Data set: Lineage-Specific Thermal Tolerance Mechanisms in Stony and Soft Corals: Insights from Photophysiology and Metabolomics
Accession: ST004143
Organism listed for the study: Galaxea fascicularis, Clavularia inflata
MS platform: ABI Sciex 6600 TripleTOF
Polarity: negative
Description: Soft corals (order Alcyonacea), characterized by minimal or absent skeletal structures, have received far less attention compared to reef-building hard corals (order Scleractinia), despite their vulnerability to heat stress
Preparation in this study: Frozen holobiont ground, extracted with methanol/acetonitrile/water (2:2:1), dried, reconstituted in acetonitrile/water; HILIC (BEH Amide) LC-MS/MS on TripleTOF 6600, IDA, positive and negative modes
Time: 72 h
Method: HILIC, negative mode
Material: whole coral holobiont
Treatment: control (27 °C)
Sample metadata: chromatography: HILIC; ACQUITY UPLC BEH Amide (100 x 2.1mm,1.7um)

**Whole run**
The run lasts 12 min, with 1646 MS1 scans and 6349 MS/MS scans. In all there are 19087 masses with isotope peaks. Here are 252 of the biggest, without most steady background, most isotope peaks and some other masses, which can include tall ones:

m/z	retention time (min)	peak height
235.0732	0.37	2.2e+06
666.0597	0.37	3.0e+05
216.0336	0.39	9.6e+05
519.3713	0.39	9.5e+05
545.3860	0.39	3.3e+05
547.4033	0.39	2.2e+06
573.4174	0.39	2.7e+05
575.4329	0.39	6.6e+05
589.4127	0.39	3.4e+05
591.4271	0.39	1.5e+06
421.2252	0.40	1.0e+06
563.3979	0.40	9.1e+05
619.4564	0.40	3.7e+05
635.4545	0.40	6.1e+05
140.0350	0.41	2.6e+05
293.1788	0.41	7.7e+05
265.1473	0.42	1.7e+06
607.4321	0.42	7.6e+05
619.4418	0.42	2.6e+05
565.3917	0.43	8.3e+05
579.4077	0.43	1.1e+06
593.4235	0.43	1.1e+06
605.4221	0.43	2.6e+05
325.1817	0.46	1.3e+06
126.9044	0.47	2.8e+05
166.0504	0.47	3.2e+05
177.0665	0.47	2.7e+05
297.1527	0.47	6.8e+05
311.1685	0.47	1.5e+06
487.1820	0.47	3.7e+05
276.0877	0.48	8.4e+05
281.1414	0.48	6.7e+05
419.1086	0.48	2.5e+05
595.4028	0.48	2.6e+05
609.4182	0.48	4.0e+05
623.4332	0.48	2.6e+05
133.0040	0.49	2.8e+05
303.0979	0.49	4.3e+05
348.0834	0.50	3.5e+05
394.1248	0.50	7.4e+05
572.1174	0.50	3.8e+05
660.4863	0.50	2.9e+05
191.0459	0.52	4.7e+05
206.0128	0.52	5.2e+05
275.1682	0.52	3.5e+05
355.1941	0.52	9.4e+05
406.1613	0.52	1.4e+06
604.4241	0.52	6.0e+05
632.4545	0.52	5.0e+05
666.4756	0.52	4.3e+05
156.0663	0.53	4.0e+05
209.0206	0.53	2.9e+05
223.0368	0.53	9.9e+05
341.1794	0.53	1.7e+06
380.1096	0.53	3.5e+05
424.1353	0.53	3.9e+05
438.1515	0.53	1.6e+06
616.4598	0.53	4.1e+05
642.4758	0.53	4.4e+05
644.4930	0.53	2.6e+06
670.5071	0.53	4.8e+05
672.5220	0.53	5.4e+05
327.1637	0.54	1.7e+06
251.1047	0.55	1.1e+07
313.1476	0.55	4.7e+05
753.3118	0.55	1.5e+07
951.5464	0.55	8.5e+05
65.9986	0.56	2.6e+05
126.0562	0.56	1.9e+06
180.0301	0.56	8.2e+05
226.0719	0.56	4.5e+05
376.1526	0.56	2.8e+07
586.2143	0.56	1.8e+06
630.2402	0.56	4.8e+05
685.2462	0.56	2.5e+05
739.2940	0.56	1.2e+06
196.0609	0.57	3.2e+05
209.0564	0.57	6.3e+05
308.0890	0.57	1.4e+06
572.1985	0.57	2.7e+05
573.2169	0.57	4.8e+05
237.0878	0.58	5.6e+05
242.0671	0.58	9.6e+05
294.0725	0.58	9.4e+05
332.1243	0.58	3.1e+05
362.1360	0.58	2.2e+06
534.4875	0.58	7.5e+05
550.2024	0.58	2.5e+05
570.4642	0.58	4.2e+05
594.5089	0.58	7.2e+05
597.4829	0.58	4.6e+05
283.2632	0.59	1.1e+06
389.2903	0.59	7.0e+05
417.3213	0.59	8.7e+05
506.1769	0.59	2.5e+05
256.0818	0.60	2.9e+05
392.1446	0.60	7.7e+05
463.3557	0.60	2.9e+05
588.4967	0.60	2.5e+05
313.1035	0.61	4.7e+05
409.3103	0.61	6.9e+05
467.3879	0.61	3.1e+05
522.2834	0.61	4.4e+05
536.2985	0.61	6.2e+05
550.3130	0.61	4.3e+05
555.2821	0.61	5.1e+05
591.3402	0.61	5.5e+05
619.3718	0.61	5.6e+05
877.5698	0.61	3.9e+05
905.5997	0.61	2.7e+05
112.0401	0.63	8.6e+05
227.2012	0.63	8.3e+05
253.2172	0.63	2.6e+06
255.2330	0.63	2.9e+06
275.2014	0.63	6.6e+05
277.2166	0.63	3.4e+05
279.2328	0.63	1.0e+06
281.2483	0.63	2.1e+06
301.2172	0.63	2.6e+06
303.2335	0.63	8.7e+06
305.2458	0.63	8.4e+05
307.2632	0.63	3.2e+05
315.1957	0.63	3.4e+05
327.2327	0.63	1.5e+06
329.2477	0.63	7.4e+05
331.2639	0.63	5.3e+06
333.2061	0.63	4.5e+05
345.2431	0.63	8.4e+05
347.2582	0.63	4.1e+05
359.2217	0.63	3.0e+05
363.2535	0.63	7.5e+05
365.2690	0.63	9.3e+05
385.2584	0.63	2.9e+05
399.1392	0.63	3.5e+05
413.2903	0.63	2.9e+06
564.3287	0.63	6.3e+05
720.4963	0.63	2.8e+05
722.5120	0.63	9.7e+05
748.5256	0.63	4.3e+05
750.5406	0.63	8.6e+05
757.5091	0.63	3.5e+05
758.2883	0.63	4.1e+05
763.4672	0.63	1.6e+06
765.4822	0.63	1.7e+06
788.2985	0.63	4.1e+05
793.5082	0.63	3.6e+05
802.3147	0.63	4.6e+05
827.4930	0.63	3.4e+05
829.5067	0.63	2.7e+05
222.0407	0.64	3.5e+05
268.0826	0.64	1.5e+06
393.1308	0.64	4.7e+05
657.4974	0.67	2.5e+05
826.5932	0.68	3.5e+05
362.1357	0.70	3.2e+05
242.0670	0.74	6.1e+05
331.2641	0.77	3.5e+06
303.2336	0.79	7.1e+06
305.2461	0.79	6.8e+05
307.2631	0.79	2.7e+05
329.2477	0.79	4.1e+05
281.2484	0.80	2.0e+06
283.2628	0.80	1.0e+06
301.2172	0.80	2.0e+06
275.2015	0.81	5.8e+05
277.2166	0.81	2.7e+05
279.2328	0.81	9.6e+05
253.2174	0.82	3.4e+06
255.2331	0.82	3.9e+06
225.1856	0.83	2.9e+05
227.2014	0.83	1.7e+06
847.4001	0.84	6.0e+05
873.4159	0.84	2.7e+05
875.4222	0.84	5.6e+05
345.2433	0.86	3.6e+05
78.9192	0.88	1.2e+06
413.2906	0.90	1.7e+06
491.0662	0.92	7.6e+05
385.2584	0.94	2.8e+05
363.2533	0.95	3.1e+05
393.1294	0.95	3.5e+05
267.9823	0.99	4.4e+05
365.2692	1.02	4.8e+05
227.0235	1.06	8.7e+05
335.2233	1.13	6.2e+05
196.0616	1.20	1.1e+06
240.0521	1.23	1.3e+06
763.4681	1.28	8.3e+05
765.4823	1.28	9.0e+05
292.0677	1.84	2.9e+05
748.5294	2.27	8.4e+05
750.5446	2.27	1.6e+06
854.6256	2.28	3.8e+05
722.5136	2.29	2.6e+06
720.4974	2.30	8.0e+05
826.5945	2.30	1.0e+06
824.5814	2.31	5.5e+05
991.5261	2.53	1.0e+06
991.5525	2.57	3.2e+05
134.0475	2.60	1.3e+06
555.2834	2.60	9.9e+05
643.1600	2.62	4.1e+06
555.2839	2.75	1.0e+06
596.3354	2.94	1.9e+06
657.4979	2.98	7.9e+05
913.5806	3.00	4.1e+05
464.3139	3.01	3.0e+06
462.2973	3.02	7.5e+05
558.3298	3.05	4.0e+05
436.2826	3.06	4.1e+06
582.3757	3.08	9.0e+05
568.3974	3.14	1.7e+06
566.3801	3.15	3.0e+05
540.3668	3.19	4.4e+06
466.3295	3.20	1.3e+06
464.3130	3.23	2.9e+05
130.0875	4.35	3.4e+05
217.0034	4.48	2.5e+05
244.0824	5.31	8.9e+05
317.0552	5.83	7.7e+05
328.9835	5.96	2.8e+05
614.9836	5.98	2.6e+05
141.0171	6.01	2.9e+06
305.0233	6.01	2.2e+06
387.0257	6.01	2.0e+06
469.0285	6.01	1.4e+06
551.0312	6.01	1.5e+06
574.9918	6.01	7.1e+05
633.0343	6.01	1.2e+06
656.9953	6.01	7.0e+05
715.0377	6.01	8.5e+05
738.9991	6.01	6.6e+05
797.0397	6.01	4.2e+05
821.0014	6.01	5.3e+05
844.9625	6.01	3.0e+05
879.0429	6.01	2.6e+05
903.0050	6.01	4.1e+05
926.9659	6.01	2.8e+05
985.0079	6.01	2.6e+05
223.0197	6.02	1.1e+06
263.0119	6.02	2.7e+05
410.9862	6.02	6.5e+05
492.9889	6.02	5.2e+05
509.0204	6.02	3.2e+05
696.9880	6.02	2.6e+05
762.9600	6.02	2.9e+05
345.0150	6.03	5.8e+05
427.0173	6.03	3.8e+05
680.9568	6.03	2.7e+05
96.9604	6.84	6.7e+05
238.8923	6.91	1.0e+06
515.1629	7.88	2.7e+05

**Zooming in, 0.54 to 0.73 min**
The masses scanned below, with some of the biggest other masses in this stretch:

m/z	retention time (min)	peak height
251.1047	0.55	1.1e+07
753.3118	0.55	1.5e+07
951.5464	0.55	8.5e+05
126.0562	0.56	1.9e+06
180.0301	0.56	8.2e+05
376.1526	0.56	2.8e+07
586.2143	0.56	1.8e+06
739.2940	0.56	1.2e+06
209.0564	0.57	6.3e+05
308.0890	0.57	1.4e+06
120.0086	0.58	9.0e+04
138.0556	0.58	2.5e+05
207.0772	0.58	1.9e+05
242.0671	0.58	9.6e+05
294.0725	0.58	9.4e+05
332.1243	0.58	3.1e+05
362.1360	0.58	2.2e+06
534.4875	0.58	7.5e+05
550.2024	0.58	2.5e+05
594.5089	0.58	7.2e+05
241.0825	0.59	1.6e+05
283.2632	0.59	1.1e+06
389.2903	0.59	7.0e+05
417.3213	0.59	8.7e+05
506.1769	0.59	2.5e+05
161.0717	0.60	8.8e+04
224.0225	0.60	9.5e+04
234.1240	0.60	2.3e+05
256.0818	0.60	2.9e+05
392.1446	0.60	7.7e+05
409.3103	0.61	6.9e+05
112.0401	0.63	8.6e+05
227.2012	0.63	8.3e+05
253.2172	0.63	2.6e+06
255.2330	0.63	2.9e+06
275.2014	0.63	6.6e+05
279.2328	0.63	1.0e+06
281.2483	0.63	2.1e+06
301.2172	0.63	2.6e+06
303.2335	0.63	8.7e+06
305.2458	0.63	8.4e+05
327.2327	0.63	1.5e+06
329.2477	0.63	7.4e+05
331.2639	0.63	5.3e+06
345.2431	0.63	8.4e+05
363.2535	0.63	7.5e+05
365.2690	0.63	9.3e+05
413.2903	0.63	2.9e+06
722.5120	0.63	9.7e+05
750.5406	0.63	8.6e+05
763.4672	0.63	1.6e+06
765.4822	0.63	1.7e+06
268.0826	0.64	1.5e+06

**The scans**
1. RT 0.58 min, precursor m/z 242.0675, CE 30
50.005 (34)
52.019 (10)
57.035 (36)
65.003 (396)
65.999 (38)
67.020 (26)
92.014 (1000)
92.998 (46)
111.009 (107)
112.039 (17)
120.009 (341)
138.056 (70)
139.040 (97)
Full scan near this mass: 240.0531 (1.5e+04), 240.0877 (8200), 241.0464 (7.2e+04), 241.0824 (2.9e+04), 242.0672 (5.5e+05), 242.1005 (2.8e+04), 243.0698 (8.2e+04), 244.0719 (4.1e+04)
Ion formula probably C10H12NO6-. (p = 0.72).
Fragment ions:
- 65.003: C4HO-
- 111.009: C5H3O3-
- 138.056: C7H8NO2-
- 139.040: C7H7O3-

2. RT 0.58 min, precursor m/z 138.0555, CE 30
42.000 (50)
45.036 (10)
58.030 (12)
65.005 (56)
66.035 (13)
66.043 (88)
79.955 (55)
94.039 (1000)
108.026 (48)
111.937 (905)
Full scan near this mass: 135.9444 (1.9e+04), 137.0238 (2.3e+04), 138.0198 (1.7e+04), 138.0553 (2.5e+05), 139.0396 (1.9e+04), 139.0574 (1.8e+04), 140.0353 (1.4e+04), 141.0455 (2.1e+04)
Ion formula probably C7H8NO2-. Some main peaks are unassigned, so the spectrum may be mixed.

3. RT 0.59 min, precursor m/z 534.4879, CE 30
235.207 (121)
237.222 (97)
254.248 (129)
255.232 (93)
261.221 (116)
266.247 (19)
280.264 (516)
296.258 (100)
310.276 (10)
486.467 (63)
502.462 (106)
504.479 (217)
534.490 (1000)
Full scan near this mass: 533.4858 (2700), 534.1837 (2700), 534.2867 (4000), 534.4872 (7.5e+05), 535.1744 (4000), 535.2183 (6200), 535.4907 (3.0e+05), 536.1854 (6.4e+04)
The ion is C34H64NO3-. (p = 1.00).
Fragment ions:
- 235.207: C16H27O-
- 237.222: C16H29O-
- 254.248: C16H32NO-
- 255.232: C16H31O2-
- 261.221: C18H29O-
- 280.264: C18H34NO-
- 296.258: C18H34NO2-
- 486.467: C33H60NO- (CH4O2 lost)
- 502.462: C33H60NO2- (CH4O lost)
- 504.479: C33H62NO2- (CH2O lost)
- 534.490: C34H64NO3- precursor

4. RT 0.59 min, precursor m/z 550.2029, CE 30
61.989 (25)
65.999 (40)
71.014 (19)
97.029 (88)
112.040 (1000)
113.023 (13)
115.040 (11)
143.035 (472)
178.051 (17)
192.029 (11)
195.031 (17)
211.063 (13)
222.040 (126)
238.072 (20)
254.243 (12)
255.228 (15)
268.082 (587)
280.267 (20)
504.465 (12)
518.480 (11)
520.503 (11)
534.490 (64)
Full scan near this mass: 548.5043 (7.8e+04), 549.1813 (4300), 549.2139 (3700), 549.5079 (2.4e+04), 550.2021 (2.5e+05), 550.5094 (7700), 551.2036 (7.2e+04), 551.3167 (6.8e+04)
Formula candidates: C23H37NO12P- 0.45. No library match.

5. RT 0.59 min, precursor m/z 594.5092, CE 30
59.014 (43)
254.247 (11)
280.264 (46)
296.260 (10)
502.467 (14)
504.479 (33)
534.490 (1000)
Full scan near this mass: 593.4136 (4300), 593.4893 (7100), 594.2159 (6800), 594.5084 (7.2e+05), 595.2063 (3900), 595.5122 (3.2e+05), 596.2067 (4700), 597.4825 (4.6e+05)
Elutes with scan 3, and the two masses fit one molecule, C34H65NO3, as [M-H]- there and [M+CH3COO]- here. The ion is then C36H68NO5-.
Fragment ions:
- 59.014: C2H3O2-
- 280.264: C18H34NO-
- 534.490: C34H64NO3- (C2H4O2 lost)

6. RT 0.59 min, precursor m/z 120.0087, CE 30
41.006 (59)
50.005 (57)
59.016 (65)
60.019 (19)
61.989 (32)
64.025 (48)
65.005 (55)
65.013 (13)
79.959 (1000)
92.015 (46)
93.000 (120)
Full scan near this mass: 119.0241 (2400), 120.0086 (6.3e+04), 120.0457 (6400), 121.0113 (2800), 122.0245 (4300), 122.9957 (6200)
Elutes with scan 1, which has this ion among its fragments, so it may be a piece broken off in the ion source. Going by this scan only: Ion formula probably C6H2NO2-. This ion alone may not settle the call. Some main peaks are unassigned, so the spectrum may be mixed.

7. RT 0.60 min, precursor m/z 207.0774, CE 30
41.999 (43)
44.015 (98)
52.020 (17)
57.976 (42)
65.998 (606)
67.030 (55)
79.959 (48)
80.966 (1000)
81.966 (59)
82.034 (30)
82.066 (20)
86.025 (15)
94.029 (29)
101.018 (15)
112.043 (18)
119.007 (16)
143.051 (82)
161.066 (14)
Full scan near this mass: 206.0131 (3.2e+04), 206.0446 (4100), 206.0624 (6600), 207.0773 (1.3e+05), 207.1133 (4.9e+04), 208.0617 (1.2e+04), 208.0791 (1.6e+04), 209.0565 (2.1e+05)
The ion is C10H11N2O3-. This ion alone may not settle the call. Some main peaks are unassigned, so the spectrum may be mixed.

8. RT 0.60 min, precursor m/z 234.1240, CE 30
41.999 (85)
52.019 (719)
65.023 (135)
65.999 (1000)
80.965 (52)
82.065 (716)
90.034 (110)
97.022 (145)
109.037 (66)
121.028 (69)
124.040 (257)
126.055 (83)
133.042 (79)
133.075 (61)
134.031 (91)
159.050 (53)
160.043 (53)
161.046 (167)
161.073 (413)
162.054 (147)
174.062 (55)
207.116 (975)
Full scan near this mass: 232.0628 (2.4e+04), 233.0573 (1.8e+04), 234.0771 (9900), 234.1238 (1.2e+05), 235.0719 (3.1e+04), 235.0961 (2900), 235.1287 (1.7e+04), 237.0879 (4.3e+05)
C12H16N3O2-; most likely C12H17N3O2 as [M-H]-. No structure assigned. (p = 0.82).
Fragment ions:
- 41.999: CNO-
- 52.019: C3H2N-
- 65.999: C3NO-
- 82.065: C5H8N-
- 90.034: C6H4N-
- 124.040: C6H6NO2-
- 126.055: C6H8NO2-
- 133.042: C7H5N2O-
- 161.073: C9H9N2O- (C3H7NO lost)

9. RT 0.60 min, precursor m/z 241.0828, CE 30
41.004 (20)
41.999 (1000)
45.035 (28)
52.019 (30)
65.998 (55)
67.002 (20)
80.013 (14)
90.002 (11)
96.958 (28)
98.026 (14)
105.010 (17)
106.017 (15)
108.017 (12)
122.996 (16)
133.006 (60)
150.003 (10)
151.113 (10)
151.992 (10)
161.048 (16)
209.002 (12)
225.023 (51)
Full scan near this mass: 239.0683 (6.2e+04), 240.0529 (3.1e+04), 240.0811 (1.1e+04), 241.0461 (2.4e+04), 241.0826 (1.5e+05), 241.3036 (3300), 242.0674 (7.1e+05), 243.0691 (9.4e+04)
C10H13N2O5-; most likely C10H14N2O5 as [M-H]-. No structure assigned. (p = 0.72).
Fragment ions:
- 41.999: CNO-
- 65.998: C3NO-

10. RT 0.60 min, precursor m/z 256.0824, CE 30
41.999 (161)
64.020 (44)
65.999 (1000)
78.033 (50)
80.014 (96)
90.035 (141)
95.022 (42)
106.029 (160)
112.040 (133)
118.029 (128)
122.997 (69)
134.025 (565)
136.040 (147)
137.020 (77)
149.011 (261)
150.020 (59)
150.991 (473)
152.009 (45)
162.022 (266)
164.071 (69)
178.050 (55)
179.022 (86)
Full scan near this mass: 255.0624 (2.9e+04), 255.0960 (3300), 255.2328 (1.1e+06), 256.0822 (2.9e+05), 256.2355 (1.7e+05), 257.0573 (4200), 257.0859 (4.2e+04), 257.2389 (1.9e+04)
Appears at about the same time as scan 1, and the two masses fit one molecule, C9H11NO4, as [M+HCOO]- there and [M+CH3COO]- here. That would make the ion C11H14NO6-.
Fragment ions:
- 41.999: CNO-
- 64.020: C4H2N-
- 65.999: C3NO-
- 80.014: C4H2NO-
- 90.035: C6H4N-
- 106.029: C6H4NO-
- 112.040: C5H6NO2-
- 118.029: C7H4NO-
- 134.025: C7H4NO2-
- 136.040: C7H6NO2-
- 150.020: C7H4NO3-
- 164.071: C9H10NO2- (C2H4O4 lost)
- 178.050: C9H8NO3- (C2H6O3 lost)

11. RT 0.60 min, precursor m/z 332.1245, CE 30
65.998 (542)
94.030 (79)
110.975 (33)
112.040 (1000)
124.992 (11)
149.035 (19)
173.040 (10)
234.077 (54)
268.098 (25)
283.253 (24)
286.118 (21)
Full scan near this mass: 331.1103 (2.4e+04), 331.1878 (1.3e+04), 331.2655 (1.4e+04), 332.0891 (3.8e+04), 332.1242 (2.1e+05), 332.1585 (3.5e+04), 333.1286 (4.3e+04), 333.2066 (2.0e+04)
Ion formula probably C16H18N3O5-. (p = 0.67).
Fragment ions:
- 65.998: C3NO-
- 94.030: C5H4NO-
- 112.040: C5H6NO2-
- 234.077: C12H12NO4- (C4H6N2O lost)

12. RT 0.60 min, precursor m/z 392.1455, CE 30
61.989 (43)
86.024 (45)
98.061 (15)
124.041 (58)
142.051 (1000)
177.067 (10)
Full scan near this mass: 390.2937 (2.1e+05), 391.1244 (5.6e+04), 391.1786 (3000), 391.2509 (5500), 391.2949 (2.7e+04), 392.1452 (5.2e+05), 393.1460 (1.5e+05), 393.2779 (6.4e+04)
Formula candidates: C18H22N3O7- 0.64; C16H27NO8P- 0.27. Top candidate: [M-H]- of C18H23N3O7. If C18H22N3O7-: peaks explained: 142.051 C6H8NO3-, 124.041 C6H6NO2-, 86.024 C3H4NO2-. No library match.

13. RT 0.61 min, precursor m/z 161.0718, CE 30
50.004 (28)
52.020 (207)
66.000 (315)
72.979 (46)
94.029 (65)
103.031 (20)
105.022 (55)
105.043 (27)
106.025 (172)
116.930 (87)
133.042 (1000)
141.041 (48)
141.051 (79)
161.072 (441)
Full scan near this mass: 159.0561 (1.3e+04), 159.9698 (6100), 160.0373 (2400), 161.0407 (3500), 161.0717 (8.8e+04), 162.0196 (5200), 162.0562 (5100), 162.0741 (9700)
Elutes with scan 8, which has this ion among its fragments, so it may be a piece broken off in the ion source. Going by this scan only: The ion is C9H9N2O-. (p = 0.99).
Fragment ions:
- 52.020: C3H2N-
- 66.000: C3NO- (C6H9N lost)
- 94.029: C5H4NO- (C4H5N lost)
- 133.042: C7H5N2O- (C2H4 lost)
- 161.072: C9H9N2O- precursor

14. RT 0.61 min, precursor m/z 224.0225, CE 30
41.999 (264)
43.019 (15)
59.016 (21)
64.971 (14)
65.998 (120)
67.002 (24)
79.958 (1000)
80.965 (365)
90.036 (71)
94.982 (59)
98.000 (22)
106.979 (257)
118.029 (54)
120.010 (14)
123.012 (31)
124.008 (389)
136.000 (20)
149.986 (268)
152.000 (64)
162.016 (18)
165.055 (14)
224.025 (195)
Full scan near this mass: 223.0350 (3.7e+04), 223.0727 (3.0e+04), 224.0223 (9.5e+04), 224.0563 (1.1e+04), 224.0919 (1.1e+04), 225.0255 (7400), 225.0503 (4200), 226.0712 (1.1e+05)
The ion is C6H10NO6S-. (p = 0.95).
Fragment ions:
- 41.999: CNO-
- 65.998: C3NO-
- 80.965: HO3S-
- 90.036: C6H4N-
- 94.982: CH3O3S-
- 106.979: C2H3O3S-
- 124.008: C2H6NO3S-
- 149.986: C3H4NO4S- (C3H6O2 lost)
- 224.025: C6H10NO6S- precursor

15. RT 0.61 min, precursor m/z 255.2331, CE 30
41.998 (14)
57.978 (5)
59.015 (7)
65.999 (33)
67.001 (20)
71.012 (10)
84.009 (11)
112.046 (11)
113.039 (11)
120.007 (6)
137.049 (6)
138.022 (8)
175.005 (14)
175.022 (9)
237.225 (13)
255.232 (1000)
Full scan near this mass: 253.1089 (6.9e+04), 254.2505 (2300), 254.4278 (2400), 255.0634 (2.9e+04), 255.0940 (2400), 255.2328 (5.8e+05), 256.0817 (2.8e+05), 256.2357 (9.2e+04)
Ion formula probably C16H31O2-.

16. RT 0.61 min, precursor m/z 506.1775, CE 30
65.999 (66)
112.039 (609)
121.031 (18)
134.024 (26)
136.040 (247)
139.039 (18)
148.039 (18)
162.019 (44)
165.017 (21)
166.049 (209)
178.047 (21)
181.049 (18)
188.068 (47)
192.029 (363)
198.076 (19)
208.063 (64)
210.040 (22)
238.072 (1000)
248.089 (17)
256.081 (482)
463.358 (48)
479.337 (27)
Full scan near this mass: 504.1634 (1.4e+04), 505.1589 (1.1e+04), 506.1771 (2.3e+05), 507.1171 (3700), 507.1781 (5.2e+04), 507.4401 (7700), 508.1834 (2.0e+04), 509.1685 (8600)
Formula candidates: C23H28N3O10- 0.11. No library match.

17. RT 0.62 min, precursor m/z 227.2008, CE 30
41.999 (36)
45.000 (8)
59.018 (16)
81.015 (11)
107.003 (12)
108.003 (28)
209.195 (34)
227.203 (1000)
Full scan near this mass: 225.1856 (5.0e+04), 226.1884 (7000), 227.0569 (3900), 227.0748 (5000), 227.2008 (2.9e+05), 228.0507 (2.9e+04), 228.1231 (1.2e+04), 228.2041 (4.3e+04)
Ion formula probably C14H27O2-.

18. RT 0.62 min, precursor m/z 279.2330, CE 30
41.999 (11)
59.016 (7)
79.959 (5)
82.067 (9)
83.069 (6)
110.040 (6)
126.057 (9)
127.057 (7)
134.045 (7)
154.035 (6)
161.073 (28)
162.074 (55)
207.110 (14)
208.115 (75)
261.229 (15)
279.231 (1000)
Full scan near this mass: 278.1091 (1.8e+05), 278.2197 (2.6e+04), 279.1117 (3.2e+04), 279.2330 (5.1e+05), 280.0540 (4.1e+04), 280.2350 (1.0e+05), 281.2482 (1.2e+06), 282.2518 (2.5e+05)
Ion formula probably C18H31O2-. A better scan would help confirm this.

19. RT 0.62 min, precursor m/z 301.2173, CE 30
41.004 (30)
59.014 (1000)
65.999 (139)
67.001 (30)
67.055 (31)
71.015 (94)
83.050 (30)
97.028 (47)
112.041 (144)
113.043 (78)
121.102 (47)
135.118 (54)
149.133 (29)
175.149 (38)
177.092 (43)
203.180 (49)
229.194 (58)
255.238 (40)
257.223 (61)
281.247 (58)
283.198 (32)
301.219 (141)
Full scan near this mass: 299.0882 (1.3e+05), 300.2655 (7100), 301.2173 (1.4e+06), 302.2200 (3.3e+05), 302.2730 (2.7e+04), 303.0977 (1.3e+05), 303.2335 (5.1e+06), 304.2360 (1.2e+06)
A weak lead: FA 20:5, C20H30O2, [M-H]-. (p = 0.56).
Fragment ions:
- 59.014: C2H3O2-
- 71.015: C3H3O2-
- 97.028: C5H5O2-
- 121.102: C9H13-
- 135.118: C10H15-
- 177.092: C11H13O2-
- 203.180: C15H23- (C5H6O2 lost)
- 229.194: C17H25- (C3H4O2 lost)
- 301.219: C20H29O2- precursor

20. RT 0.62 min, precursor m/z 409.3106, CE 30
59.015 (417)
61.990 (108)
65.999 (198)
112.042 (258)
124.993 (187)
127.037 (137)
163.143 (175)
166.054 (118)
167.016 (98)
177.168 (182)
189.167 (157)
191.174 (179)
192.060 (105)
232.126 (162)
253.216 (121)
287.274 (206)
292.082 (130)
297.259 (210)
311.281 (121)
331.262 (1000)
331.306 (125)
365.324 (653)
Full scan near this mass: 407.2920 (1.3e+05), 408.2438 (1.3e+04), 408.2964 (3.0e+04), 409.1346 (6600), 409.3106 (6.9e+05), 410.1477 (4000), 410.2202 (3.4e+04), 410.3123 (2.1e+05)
Ion formula probably C28H41O2-. (p = 0.60).
Fragment ions:
- 59.015: C2H3O2-
- 253.216: C16H29O2-
- 287.274: C21H35-
- 297.259: C22H33-
- 331.262: C22H35O2- (C6H6 lost)
- 365.324: C27H41- (CO2 lost)

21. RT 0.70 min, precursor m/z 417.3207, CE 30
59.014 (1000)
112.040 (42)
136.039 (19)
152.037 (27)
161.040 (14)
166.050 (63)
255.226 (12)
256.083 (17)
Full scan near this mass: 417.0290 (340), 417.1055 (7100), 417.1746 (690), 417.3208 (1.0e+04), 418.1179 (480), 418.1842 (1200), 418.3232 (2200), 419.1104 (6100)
Ion formula probably C23H45O6-. A better scan would help confirm this. (p = 0.88).
Fragment ions:
- 59.014: C2H3O2-

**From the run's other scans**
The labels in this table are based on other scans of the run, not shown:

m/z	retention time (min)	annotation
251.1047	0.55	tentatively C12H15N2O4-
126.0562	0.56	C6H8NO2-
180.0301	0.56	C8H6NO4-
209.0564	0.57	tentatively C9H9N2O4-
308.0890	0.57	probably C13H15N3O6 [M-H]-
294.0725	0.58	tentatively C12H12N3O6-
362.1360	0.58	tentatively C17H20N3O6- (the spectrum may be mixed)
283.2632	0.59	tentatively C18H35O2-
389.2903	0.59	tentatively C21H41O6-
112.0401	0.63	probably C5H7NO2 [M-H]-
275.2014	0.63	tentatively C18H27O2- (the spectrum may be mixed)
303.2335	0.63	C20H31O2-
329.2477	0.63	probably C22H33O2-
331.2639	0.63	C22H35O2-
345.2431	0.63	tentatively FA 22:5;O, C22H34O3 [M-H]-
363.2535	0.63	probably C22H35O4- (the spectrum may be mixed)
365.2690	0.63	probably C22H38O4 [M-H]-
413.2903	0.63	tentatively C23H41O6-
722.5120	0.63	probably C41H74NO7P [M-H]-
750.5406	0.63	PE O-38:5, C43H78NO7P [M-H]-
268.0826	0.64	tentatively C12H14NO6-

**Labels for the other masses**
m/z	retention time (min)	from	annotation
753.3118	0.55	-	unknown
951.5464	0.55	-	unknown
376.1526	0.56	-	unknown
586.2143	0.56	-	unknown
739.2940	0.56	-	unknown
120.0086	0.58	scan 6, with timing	C6H2NO2-, probably an in-source fragment of the molecule that gives 242.0671 (tentatively C10H12NO6-)
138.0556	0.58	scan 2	tentatively C7H8NO2- (the spectrum may be mixed)
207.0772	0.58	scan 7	probably C10H11N2O3- (the spectrum may be mixed)
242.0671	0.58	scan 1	tentatively C10H12NO6-
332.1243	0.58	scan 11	tentatively C16H18N3O5-
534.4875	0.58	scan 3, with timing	C34H64NO3-, probably an in-source fragment of the molecule that gives 594.5089 (C36H68NO5-)
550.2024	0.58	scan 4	unknown
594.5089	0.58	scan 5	C36H68NO5-
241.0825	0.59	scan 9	probably C10H14N2O5 [M-H]-
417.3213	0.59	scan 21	tentatively C23H45O6-
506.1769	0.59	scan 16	unknown
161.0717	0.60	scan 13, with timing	C9H9N2O-, probably an in-source fragment of the molecule that gives 234.1240 (C12H17N3O2)
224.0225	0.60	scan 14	C6H10NO6S-
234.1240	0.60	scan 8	probably C12H17N3O2 [M-H]-
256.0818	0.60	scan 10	tentatively C11H14NO6-
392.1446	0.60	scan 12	unknown
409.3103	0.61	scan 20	tentatively C28H41O2-
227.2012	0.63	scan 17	tentatively C14H27O2-
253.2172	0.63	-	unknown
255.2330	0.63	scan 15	tentatively C16H31O2-
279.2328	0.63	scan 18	tentatively C18H31O2-
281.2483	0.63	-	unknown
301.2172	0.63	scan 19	tentatively FA 20:5, C20H30O2 [M-H]-
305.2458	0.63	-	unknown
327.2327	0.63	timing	probably [M-H-H2O]- of the molecule that gives 345.2431 (tentatively FA 22:5;O)
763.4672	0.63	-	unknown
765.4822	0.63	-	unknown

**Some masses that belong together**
- At 0.60 min, 2 masses probably come from one molecule, C12H17N3O2: 234.1240 [M-H]- and 161.0717 fragment.
- At 0.63 min, 2 masses probably come from one molecule, tentatively FA 22:5;O (C22H34O3): 345.2431 [M-H]- and 327.2327 [M-H-H2O]-.